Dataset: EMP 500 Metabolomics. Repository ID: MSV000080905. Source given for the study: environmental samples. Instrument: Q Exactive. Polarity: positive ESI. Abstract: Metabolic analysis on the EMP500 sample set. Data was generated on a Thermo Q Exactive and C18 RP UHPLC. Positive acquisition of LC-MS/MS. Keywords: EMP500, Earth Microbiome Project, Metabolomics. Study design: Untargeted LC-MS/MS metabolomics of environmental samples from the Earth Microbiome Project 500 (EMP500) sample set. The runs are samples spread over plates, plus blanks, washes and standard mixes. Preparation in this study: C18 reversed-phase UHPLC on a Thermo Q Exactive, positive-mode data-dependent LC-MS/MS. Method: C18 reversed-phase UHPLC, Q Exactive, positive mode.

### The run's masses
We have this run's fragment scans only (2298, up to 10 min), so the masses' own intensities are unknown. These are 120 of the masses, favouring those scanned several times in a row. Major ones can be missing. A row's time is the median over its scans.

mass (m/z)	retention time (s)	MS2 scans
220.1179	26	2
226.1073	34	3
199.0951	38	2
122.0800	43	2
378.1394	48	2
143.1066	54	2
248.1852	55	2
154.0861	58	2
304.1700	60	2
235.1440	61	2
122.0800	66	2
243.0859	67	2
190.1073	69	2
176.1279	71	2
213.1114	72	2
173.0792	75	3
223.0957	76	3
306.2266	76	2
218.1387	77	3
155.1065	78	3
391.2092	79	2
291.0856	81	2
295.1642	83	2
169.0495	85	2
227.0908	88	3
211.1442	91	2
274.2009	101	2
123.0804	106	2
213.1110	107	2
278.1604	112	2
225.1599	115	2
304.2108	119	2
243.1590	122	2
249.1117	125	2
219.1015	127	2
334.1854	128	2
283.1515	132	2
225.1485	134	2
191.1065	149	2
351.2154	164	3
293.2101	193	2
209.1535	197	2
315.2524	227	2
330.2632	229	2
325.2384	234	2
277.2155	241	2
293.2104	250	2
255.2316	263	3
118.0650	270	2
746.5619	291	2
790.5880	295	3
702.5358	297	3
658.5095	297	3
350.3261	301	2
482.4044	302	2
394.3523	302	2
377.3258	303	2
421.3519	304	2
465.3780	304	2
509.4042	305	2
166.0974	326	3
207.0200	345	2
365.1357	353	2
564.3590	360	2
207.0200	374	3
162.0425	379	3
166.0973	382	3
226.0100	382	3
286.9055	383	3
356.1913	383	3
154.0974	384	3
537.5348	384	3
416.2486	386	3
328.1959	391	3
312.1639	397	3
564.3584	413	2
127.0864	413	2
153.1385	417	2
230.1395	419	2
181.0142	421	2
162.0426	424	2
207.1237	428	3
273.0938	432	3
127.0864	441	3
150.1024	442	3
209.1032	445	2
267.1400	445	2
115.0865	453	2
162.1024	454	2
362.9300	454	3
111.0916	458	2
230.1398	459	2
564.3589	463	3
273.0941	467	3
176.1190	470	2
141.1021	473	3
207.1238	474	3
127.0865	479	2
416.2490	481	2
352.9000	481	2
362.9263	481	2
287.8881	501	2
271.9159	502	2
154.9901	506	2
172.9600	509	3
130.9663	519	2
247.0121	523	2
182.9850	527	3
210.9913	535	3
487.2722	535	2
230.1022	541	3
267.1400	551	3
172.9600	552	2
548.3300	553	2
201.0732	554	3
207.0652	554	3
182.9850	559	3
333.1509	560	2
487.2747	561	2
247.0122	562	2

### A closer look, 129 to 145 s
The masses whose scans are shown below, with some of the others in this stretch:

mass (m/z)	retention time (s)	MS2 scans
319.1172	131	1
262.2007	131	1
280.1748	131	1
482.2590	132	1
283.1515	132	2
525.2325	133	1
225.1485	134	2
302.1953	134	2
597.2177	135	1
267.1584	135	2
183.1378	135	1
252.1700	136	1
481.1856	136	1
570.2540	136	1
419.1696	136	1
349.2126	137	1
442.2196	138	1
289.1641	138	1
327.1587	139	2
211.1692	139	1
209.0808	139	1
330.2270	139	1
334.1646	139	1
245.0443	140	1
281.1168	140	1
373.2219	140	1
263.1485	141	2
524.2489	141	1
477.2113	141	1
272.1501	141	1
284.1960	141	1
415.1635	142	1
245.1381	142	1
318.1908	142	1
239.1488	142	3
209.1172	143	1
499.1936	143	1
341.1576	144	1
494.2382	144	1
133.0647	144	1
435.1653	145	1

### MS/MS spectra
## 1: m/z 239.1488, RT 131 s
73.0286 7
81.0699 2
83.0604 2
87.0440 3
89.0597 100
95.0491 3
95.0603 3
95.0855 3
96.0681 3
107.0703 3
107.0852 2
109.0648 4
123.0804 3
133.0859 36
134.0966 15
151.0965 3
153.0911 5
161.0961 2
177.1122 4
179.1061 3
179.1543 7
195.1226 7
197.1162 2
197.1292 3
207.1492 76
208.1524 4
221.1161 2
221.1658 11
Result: Tentatively pentaethylene glycol, OCCOCCOCCOCCOCCO or a related isomer (C10H22O6, [M+H]+).
Possible structures for C10H22O6 [M+H]+ (probability):
pentaethylene glycol, OCCOCCOCCOCCOCCO (0.43)
not listed (0.57)
Peak formulas, by exact mass:
73.0286 = C3H5O2+
89.0597 = C4H9O2+
133.0859 = C6H13O3+
153.0911 = C9H13O2+
195.1226 = C8H19O5+ (C2H4O lost)

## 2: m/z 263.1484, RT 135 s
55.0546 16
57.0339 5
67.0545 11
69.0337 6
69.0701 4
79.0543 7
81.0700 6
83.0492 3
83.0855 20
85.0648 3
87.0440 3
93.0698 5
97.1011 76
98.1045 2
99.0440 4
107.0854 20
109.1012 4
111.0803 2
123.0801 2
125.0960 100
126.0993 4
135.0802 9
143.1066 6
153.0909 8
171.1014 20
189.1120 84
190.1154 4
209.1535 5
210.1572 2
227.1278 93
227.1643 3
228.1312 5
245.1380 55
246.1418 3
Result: [M+H]+ of C12H22O6. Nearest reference: MG 9:1;O2; the fit is partial. Belongs to monoacylglycerol.
Peak formulas, by exact mass:
55.0546 = C4H7+
57.0339 = C3H5O+
67.0545 = C5H7+
69.0337 = C4H5O+
69.0701 = C5H9+
79.0543 = C6H7+
81.0700 = C6H9+
83.0492 = C5H7O+
83.0855 = C6H11+
87.0440 = C4H7O2+
93.0698 = C7H9+
97.1011 = C7H13+
107.0854 = C8H11+
109.1012 = C8H13+
111.0803 = C7H11O+
125.0960 = C8H13O+
135.0802 = C9H11O+
143.1066 = C8H15O2+
153.0909 = C9H13O2+
171.1014 = C9H15O3+ (C3H8O3 lost)
189.1120 = C9H17O4+ (C3H6O2 lost)
227.1278 = C12H19O4+ (2 H2O lost)
245.1380 = C12H21O5+ (H2O lost)

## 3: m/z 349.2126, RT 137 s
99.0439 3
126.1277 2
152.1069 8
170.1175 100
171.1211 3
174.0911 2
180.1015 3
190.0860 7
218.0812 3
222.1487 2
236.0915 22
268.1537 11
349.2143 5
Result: C19H29N2O4+; most likely C19H28N2O4 as [M+H]+. No structure assigned.
Peak formulas, by exact mass:
152.1069 = C9H14NO+
170.1175 = C9H16NO2+
190.0860 = C11H12NO2+
236.0915 = C12H14NO4+
268.1537 = C14H22NO4+ (C5H7N lost)
349.2143 = C19H29N2O4+ (precursor)

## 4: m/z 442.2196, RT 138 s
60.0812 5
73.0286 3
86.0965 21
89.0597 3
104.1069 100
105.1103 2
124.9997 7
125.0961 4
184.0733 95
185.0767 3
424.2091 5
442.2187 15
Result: C18H37NO9P+; most likely C18H36NO9P as [M+H]+. No structure assigned. Class: Glycerophospholipids.
Peak formulas, by exact mass:
60.0812 = C3H10N+
86.0965 = C5H12N+
104.1069 = C5H14NO+
124.9997 = C2H6O4P+
184.0733 = C5H15NO4P+
424.2091 = C18H35NO8P+ (H2O lost)
442.2187 = C18H37NO9P+ (precursor)

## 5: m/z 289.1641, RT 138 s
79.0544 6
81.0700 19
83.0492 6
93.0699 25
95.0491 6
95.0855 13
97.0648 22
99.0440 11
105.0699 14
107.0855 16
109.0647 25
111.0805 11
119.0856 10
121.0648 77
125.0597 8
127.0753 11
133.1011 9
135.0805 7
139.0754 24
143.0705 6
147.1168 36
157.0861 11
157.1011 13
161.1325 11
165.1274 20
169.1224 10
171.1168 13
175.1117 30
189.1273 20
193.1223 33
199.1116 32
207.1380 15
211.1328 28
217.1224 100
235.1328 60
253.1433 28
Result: C14H25O6+; most likely C14H24O6 as [M+H]+. No structure assigned.
Possible structures for C14H24O6 [M+H]+ (probability):
3,10-dihydroxy-4,9-dimethyldodec-6-enedioic acid, CC(CC=CCC(C)C(O)CC(=O)O)C(O)CC(=O)O (0.30)
not listed (0.70)
Peak formulas, by exact mass:
79.0544 = C6H7+
81.0700 = C6H9+
83.0492 = C5H7O+
93.0699 = C7H9+
95.0491 = C6H7O+
95.0855 = C7H11+
97.0648 = C6H9O+
99.0440 = C5H7O2+
105.0699 = C8H9+
107.0855 = C8H11+
109.0647 = C7H9O+
111.0805 = C7H11O+
119.0856 = C9H11+
121.0648 = C8H9O+
125.0597 = C7H9O2+
127.0753 = C7H11O2+
133.1011 = C10H13+
135.0805 = C9H11O+
139.0754 = C8H11O2+
143.0705 = C7H11O3+
147.1168 = C11H15+
157.0861 = C8H13O3+
157.1011 = C12H13+
161.1325 = C12H17+
165.1274 = C11H17O+
169.1224 = C10H17O2+
171.1168 = C13H15+
175.1117 = C12H15O+
189.1273 = C13H17O+
193.1223 = C12H17O2+
199.1116 = C14H15O+
207.1380 = C13H19O2+
211.1328 = C12H19O3+ (C2H6O3 lost)
217.1224 = C14H17O2+
235.1328 = C14H19O3+ (3 H2O lost)
253.1433 = C14H21O4+ (2 H2O lost)

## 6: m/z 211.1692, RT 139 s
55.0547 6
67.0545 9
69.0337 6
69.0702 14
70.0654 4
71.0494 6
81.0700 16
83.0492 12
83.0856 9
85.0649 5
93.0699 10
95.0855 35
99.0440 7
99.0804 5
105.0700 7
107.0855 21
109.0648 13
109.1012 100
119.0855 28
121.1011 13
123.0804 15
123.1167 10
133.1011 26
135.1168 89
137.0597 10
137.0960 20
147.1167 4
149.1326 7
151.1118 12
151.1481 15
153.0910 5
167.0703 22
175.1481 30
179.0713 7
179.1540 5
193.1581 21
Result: Ion formula C13H23O2+; adduct and structure open.
Peak formulas, by exact mass:
55.0547 = C4H7+
67.0545 = C5H7+
69.0337 = C4H5O+
69.0702 = C5H9+
71.0494 = C4H7O+
81.0700 = C6H9+
83.0492 = C5H7O+
83.0856 = C6H11+
85.0649 = C5H9O+
93.0699 = C7H9+
95.0855 = C7H11+
99.0440 = C5H7O2+
99.0804 = C6H11O+
105.0700 = C8H9+
107.0855 = C8H11+
109.0648 = C7H9O+
109.1012 = C8H13+
121.1011 = C9H13+ (C4H10O2 lost)
123.0804 = C8H11O+ (C5H12O lost)
123.1167 = C9H15+ (C4H8O2 lost)
133.1011 = C10H13+
135.1168 = C10H15+ (C3H8O2 lost)
137.0960 = C9H13O+ (C4H10O lost)
147.1167 = C11H15+
149.1326 = C11H17+ (C2H6O2 lost)
151.1118 = C10H15O+ (C3H8O lost)
151.1481 = C11H19+ (C2H4O2 lost)
153.0910 = C9H13O2+ (C4H10 lost)
175.1481 = C13H19+ (2 H2O lost)
193.1581 = C13H21O+ (H2O lost)

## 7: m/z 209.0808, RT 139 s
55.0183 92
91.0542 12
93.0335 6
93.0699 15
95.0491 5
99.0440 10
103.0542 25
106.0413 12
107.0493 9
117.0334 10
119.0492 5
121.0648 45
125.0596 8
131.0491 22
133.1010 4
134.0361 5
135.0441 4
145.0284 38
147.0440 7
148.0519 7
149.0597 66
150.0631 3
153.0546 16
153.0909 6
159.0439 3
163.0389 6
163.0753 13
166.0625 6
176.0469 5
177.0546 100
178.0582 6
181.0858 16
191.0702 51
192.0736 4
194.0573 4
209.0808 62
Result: Neutral formula C11H12O4 ([M+H]+); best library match Sinapaldehyde, SMILES COc1cc(C=CC=O)cc(OC)c1O.
Peak formulas, by exact mass:
55.0183 = C3H3O+
91.0542 = C7H7+ benzyl/tropylium
93.0699 = C7H9+
103.0542 = C8H7+
107.0493 = C7H7O+
117.0334 = C8H5O+ (C3H8O3 lost)
119.0492 = C8H7O+ (C3H6O3 lost)
121.0648 = C8H9O+ (C3H4O3 lost)
131.0491 = C9H7O+ (C2H6O3 lost)
145.0284 = C9H5O2+
147.0440 = C9H7O2+ coumaroyl acylium
149.0597 = C9H9O2+ (C2H4O2 lost)
153.0546 = C8H9O3+ (*c1cc(OC)c(O)c(OC)c1)
159.0439 = C10H7O2+
177.0546 = C10H9O3+ feruloyl acylium
191.0702 = C11H11O3+ (H2O lost)
209.0808 = C11H13O4+ (precursor)

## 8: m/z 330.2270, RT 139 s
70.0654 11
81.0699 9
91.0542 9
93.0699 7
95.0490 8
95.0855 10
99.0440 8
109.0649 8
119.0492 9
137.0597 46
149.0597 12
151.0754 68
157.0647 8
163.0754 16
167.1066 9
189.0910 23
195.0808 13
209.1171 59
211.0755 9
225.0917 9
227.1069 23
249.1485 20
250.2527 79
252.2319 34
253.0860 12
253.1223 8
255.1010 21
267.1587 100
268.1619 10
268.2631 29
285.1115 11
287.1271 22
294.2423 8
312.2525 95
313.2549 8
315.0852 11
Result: Ion formula C17H32NO5+; adduct and structure open. This scan alone may not settle the call.

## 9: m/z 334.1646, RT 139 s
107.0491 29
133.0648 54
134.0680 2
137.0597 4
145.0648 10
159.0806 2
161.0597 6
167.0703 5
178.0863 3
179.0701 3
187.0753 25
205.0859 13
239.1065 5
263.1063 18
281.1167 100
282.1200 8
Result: C18H24NO5+; most likely C18H20O5 as [M+NH4]+. No structure assigned.
Peak formulas, by exact mass:
107.0491 = C7H7O+
133.0648 = C9H9O+
145.0648 = C10H9O+
161.0597 = C10H9O2+
167.0703 = C9H11O3+
187.0753 = C12H11O2+
205.0859 = C12H13O3+
239.1065 = C16H15O2+
263.1063 = C18H15O2+
281.1167 = C18H17O3+ (2 H2O + NH3 lost)

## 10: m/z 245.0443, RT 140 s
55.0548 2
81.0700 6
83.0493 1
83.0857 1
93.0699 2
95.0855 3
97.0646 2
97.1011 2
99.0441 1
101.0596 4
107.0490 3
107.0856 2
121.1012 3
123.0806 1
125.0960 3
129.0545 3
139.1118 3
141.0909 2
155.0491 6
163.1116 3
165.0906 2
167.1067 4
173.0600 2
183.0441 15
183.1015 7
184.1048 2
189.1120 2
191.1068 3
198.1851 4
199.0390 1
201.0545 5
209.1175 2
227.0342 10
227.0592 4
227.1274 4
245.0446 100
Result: Ion formula C13H9O5+; adduct and structure open.

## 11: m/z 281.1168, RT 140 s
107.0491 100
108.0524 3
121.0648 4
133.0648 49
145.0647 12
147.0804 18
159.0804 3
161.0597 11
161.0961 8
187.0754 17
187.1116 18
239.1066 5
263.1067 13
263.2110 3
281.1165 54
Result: Elutes with scan 9, and together they fit one molecule, C18H20O5, as [M+NH4]+ there and [M+H-2H2O]+ here. That would make the ion C18H17O3+.
Peak formulas, by exact mass:
107.0491 = C7H7O+
121.0648 = C8H9O+
133.0648 = C9H9O+
145.0647 = C10H9O+
147.0804 = C10H11O+
159.0804 = C11H11O+
161.0961 = C11H13O+
263.1067 = C18H15O2+ (H2O lost)
281.1165 = C18H17O3+ (precursor)

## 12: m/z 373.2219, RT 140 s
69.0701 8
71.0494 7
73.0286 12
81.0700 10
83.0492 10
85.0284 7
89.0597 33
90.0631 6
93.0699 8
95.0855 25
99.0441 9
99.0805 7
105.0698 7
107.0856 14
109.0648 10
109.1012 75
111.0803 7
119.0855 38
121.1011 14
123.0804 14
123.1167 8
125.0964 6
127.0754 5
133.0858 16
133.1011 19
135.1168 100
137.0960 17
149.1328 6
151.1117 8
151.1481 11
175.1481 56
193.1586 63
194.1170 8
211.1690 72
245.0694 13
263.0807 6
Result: C19H33O7+; most likely C19H32O7 as [M+H]+. No structure assigned. Class: Fatty Acyls.
Possible structures for C19H32O7 [M+H]+ (probability):
CC1=CC(=O)CC(C)(C)C1CCC(C)OC1OC(CO)C(O)C(O)C1O (0.12)
not listed (0.88)
Peak formulas, by exact mass:
69.0701 = C5H9+
71.0494 = C4H7O+
73.0286 = C3H5O2+
81.0700 = C6H9+
83.0492 = C5H7O+
85.0284 = C4H5O2+
89.0597 = C4H9O2+
93.0699 = C7H9+
95.0855 = C7H11+
99.0441 = C5H7O2+
99.0805 = C6H11O+
105.0698 = C8H9+
107.0856 = C8H11+
109.0648 = C7H9O+
109.1012 = C8H13+
111.0803 = C7H11O+
119.0855 = C9H11+
121.1011 = C9H13+
123.0804 = C8H11O+
123.1167 = C9H15+
125.0964 = C8H13O+
127.0754 = C7H11O2+
133.0858 = C6H13O3+
133.1011 = C10H13+
135.1168 = C10H15+
137.0960 = C9H13O+
149.1328 = C11H17+
151.1117 = C10H15O+
151.1481 = C11H19+
175.1481 = C13H19+
193.1586 = C13H21O+
211.1690 = C13H23O2+

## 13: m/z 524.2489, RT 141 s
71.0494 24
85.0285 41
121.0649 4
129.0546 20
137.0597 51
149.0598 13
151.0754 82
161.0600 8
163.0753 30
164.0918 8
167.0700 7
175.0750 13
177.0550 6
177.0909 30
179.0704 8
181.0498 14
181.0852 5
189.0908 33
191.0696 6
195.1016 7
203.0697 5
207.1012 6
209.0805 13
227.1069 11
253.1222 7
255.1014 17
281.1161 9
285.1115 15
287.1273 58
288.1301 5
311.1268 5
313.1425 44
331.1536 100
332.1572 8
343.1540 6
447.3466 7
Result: Tentatively COc1ccc(C2Oc3c(OC)cc(CCCO)cc3C2COC2OC(C)C(O)C(O)C2O)cc1O or a related isomer (C26H34O10, [M+NH4]+). Class: 2-arylbenzofuran flavonoids.
Peak formulas, by exact mass:
71.0494 = C4H7O+
85.0285 = C4H5O2+
121.0649 = C8H9O+
129.0546 = C6H9O3+
137.0597 = C8H9O2+
149.0598 = C9H9O2+
151.0754 = C9H11O2+
161.0600 = C10H9O2+
163.0753 = C10H11O2+
164.0918 = C6H14NO4+
167.0700 = C9H11O3+
175.0750 = C11H11O2+
177.0550 = C10H9O3+
177.0909 = C11H13O2+
179.0704 = C10H11O3+
181.0498 = C9H9O4+
181.0852 = C10H13O3+
189.0908 = C12H13O2+
191.0696 = C11H11O3+
195.1016 = C11H15O3+
203.0697 = C12H11O3+
207.1012 = C12H15O3+
209.0805 = C11H13O4+
227.1069 = C15H15O2+
253.1222 = C17H17O2+
255.1014 = C16H15O3+
281.1161 = C18H17O3+
285.1115 = C17H17O4+
287.1273 = C17H19O4+
313.1425 = C19H21O4+
331.1536 = C19H23O5+
343.1540 = C20H23O5+

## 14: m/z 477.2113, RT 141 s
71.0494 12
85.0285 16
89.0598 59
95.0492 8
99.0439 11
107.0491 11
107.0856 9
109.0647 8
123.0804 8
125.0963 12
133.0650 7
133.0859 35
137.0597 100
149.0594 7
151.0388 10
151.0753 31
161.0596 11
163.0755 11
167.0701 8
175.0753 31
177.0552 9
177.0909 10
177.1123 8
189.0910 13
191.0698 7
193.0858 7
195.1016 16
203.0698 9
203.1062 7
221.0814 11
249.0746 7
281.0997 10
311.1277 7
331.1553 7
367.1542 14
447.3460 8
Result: C25H33O9+; most likely C25H32O9 as [M+H]+. No structure assigned. This scan alone may not settle the call.
Peak formulas, by exact mass:
71.0494 = C4H7O+
85.0285 = C4H5O2+
89.0598 = C4H9O2+
95.0492 = C6H7O+
99.0439 = C5H7O2+
107.0491 = C7H7O+
107.0856 = C8H11+
109.0647 = C7H9O+
123.0804 = C8H11O+
125.0963 = C8H13O+
133.0650 = C9H9O+
133.0859 = C6H13O3+
137.0597 = C8H9O2+
149.0594 = C9H9O2+
151.0388 = C8H7O3+
151.0753 = C9H11O2+
161.0596 = C10H9O2+
163.0755 = C10H11O2+
167.0701 = C9H11O3+
175.0753 = C11H11O2+
177.0552 = C10H9O3+
177.0909 = C11H13O2+
177.1123 = C8H17O4+
189.0910 = C12H13O2+
191.0698 = C11H11O3+
193.0858 = C11H13O3+
195.1016 = C11H15O3+
203.0698 = C12H11O3+
203.1062 = C13H15O2+
221.0814 = C12H13O4+
249.0746 = C13H13O5+
311.1277 = C19H19O4+
331.1553 = C19H23O5+
367.1542 = C22H23O5+

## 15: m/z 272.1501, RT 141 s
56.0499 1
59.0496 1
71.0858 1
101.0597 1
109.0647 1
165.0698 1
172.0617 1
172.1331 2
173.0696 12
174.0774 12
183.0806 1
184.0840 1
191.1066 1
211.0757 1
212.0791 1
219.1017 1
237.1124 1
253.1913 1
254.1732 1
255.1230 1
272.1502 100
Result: Likely 1,N6-4-Oxo-(2E)-nonenal-adenine, CCCCCC(=O)Cc1cnc2c3[nH]cnc3ncn12 (C14H17N5O, [M+H]+).
Possible structures for C14H17N5O [M+H]+ (probability):
1,N6-4-Oxo-(2E)-nonenal-adenine, CCCCCC(=O)Cc1cnc2c3[nH]cnc3ncn12 (0.76)
not listed (0.24)
Peak formulas, by exact mass:
56.0499 = C3H6N+
59.0496 = C3H7O+
71.0858 = C5H11+ (*CCCCC)
109.0647 = C7H9O+
172.0617 = C8H6N5+ (*Cc1cnc2c3[nH]cnc3ncn12)
173.0696 = C8H7N5+•
174.0774 = C8H8N5+ (*Cc1cnc2c3[nH]cnc3ncn12)
237.1124 = C14H13N4+ (H2O + NH3 lost)
255.1230 = C14H15N4O+ (NH3 lost)
272.1502 = C14H18N5O+ (precursor)

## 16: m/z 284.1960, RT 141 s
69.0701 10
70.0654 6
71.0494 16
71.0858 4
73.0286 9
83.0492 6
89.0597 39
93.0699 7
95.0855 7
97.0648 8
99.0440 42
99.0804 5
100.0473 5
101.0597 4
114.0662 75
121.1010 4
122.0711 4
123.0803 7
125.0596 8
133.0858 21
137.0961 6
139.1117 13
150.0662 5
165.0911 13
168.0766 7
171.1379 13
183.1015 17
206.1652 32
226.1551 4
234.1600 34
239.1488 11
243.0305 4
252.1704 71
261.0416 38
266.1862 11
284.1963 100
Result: Tentative formulas, best first: C14H26N3O3+, score 0.82. Top candidate: [M+H]+ of C14H25N3O3. Assuming C14H26N3O3+: fragments: 266.1862 C14H24N3O2+, 252.1704 C13H22N3O2+, 234.1600 C13H20N3O+, 226.1551 C11H20N3O2+, 206.1652 C12H20N3+, 183.1015 C10H15O3+, 171.1379 C10H19O2+, 168.0766 C7H10N3O2+, 165.0911 C10H13O2+, 150.0662 C7H8N3O+, 139.1117 C9H15O+, 137.0961 C9H13O+, 125.0596 C7H9O2+, 123.0803 C8H11O+, 122.0711 C6H8N3+, 121.1010 C9H13+, 114.0662 C4H8N3O+, 101.0597 C5H9O2+, 99.0804 C6H11O+, 99.0440 C5H7O2+, 97.0648 C6H9O+, 95.0855 C7H11+, 93.0699 C7H9+, 83.0492 C5H7O+, 73.0286 C3H5O2+, 71.0858 C5H11+, 71.0494 C4H7O+, 70.0654 C4H8N+, 69.0701 C5H9+. Precursor loses H2O to 266.1862, CH4O to 252.1704.

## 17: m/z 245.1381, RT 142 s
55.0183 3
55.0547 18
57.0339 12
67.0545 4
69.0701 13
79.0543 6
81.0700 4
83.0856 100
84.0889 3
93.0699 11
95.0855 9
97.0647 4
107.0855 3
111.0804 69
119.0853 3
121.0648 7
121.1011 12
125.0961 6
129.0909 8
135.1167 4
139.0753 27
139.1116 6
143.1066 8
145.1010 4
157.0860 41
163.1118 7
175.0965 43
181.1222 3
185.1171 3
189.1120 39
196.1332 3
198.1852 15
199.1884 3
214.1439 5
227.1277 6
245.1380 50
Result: Elutes with scan 2, and the two masses fit one molecule, C12H22O6, as [M+H]+ there and [M+H-H2O]+ here. The ion is then C12H21O5+.
Peak formulas, by exact mass:
55.0547 = C4H7+
57.0339 = C3H5O+
67.0545 = C5H7+
69.0701 = C5H9+
79.0543 = C6H7+
81.0700 = C6H9+
83.0856 = C6H11+
93.0699 = C7H9+
95.0855 = C7H11+
111.0804 = C7H11O+
121.0648 = C8H9O+
121.1011 = C9H13+
125.0961 = C8H13O+
129.0909 = C7H13O2+
135.1167 = C10H15+
139.0753 = C8H11O2+
139.1116 = C9H15O+
143.1066 = C8H15O2+
157.0860 = C8H13O3+ (C4H8O2 lost)
163.1118 = C11H15O+
175.0965 = C8H15O4+ (C4H6O lost)
189.1120 = C9H17O4+ (C3H4O lost)
227.1277 = C12H19O4+ (H2O lost)
245.1380 = C12H21O5+ (precursor)

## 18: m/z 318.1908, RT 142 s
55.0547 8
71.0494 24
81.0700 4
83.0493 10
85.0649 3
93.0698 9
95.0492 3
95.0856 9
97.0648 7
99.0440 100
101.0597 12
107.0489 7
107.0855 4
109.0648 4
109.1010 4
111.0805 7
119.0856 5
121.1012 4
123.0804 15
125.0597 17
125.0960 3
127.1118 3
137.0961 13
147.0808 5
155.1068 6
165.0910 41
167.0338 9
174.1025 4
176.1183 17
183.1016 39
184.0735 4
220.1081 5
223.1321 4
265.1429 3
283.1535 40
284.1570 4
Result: C15H28NO6+; most likely C15H24O6 as [M+NH4]+. No structure assigned.
Peak formulas, by exact mass:
55.0547 = C4H7+
71.0494 = C4H7O+
81.0700 = C6H9+
83.0493 = C5H7O+
93.0698 = C7H9+
95.0856 = C7H11+
97.0648 = C6H9O+
99.0440 = C5H7O2+
101.0597 = C5H9O2+
107.0489 = C7H7O+
107.0855 = C8H11+
109.0648 = C7H9O+
111.0805 = C7H11O+
119.0856 = C9H11+
123.0804 = C8H11O+
125.0597 = C7H9O2+
137.0961 = C9H13O+
147.0808 = C10H11O+
155.1068 = C9H15O2+
165.0910 = C10H13O2+
167.0338 = C8H7O4+
183.1016 = C10H15O3+
283.1535 = C15H23O5+ (H2O + NH3 lost)

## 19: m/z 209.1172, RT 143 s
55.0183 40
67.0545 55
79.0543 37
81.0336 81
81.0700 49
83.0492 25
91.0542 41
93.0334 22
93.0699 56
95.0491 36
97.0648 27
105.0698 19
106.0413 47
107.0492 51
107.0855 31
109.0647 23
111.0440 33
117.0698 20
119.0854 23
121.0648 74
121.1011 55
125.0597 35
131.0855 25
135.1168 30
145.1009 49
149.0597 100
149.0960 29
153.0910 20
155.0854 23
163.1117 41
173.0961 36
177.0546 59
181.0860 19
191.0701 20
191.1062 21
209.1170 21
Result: Ion formula C12H17O3+; adduct and structure open.
Peak formulas, by exact mass:
55.0183 = C3H3O+
67.0545 = C5H7+
79.0543 = C6H7+
81.0336 = C5H5O+
81.0700 = C6H9+
83.0492 = C5H7O+
91.0542 = C7H7+
93.0334 = C6H5O+
93.0699 = C7H9+
95.0491 = C6H7O+
97.0648 = C6H9O+
105.0698 = C8H9+
106.0413 = C7H6O+•
107.0492 = C7H7O+
107.0855 = C8H11+
109.0647 = C7H9O+
111.0440 = C6H7O2+ (C6H10O lost)
117.0698 = C9H9+ (C3H8O3 lost)
119.0854 = C9H11+ (C3H6O3 lost)
121.0648 = C8H9O+ (C4H8O2 lost)
121.1011 = C9H13+ (C3H4O3 lost)
125.0597 = C7H9O2+ (C5H8O lost)
131.0855 = C10H11+ (C2H6O3 lost)
135.1168 = C10H15+ (C2H2O3 lost)
145.1009 = C11H13+ (CH2O2 + H2O lost)
149.0597 = C9H9O2+ (C3H8O lost)
149.0960 = C10H13O+ (C2H4O2 lost)
153.0910 = C9H13O2+ (C3H4O lost)
155.0854 = C12H11+ (3 H2O lost)
163.1117 = C11H15O+ (CH2O2 lost)
173.0961 = C12H13O+ (2 H2O lost)
181.0860 = C10H13O3+ (C2H4 lost)
191.1062 = C12H15O2+ (H2O lost)
209.1170 = C12H17O3+ (precursor)

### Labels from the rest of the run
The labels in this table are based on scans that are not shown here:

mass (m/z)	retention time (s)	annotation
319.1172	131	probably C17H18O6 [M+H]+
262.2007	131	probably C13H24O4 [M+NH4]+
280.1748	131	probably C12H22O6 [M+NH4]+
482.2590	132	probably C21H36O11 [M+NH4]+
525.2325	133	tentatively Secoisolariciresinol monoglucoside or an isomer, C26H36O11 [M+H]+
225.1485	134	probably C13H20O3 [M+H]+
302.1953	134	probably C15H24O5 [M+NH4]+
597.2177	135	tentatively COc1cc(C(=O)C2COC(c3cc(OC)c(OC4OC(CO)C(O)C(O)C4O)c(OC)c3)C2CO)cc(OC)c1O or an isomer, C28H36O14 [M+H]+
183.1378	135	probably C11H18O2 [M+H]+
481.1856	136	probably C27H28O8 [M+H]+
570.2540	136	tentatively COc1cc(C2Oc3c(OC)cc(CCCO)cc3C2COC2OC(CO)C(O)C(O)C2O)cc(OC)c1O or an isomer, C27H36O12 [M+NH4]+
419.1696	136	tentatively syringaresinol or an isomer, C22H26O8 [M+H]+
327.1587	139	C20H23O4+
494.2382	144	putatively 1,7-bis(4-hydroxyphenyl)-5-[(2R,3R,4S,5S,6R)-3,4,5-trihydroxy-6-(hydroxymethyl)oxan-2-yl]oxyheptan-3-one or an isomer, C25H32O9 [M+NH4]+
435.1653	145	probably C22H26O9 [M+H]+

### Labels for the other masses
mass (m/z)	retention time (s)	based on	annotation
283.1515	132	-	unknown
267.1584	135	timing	probably [M+H-H2O]+ of the molecule that gives 302.1953 (C15H24O5)
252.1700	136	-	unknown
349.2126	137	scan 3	probably C19H28N2O4 [M+H]+
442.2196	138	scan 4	probably C18H36NO9P [M+H]+
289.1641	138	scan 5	probably C14H24O6 [M+H]+
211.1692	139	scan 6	C13H23O2+
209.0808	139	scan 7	putatively Sinapaldehyde, C11H12O4 [M+H]+
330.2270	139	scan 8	probably C17H32NO5+
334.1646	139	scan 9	probably C18H20O5 [M+NH4]+
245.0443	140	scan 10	probably C13H9O5+
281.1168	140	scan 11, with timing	probably [M+H-2H2O]+ of the molecule that gives 334.1646 (C18H20O5)
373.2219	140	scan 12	probably C19H32O7 [M+H]+
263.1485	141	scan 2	tentatively MG 9:1;O2 or an isomer, C12H22O6 [M+H]+
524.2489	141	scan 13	tentatively COc1ccc(C2Oc3c(OC)cc(CCCO)cc3C2COC2OC(C)C(O)C(O)C2O)cc1O or an isomer, C26H34O10 [M+NH4]+
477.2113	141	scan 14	probably C25H32O9 [M+H]+
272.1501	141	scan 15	likely 1,N6-4-Oxo-(2E)-nonenal-adenine, C14H17N5O [M+H]+
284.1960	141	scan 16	unknown
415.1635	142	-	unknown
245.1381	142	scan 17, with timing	probably [M+H-H2O]+ of the molecule that gives 263.1485 (tentatively MG 9:1;O2 or an isomer)
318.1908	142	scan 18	probably C15H24O6 [M+NH4]+
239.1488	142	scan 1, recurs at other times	tentatively pentaethylene glycol or an isomer, C10H22O6 [M+H]+, usually a lab contaminant (perhaps background, or a peak's tail)
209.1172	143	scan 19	C12H17O3+
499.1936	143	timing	probably [M+Na]+ of the molecule that gives 494.2382 (C25H32O9)
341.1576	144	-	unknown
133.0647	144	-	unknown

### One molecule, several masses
- At 134 s, 2 masses probably come from one molecule, C15H24O5: 302.1953 [M+NH4]+ and 267.1584 [M+H-H2O]+.
- At 139 s, 2 masses probably come from one molecule, C18H20O5: 334.1646 [M+NH4]+ and 281.1168 [M+H-2H2O]+.
- At 141 s, 2 masses probably come from one molecule, tentatively MG 9:1;O2 or an isomer (C12H22O6): 263.1485 [M+H]+ and 245.1381 [M+H-H2O]+.
- At 144 s, 2 masses probably come from one molecule, putatively 1,7-bis(4-hydroxyphenyl)-5-[(2R,3R,4S,5S,6R)-3,4,5-trihydroxy-6-(hydroxymethyl)oxan-2-yl]oxyheptan-3-one or an isomer (C25H32O9): 494.2382 [M+NH4]+ and 499.1936 [M+Na]+.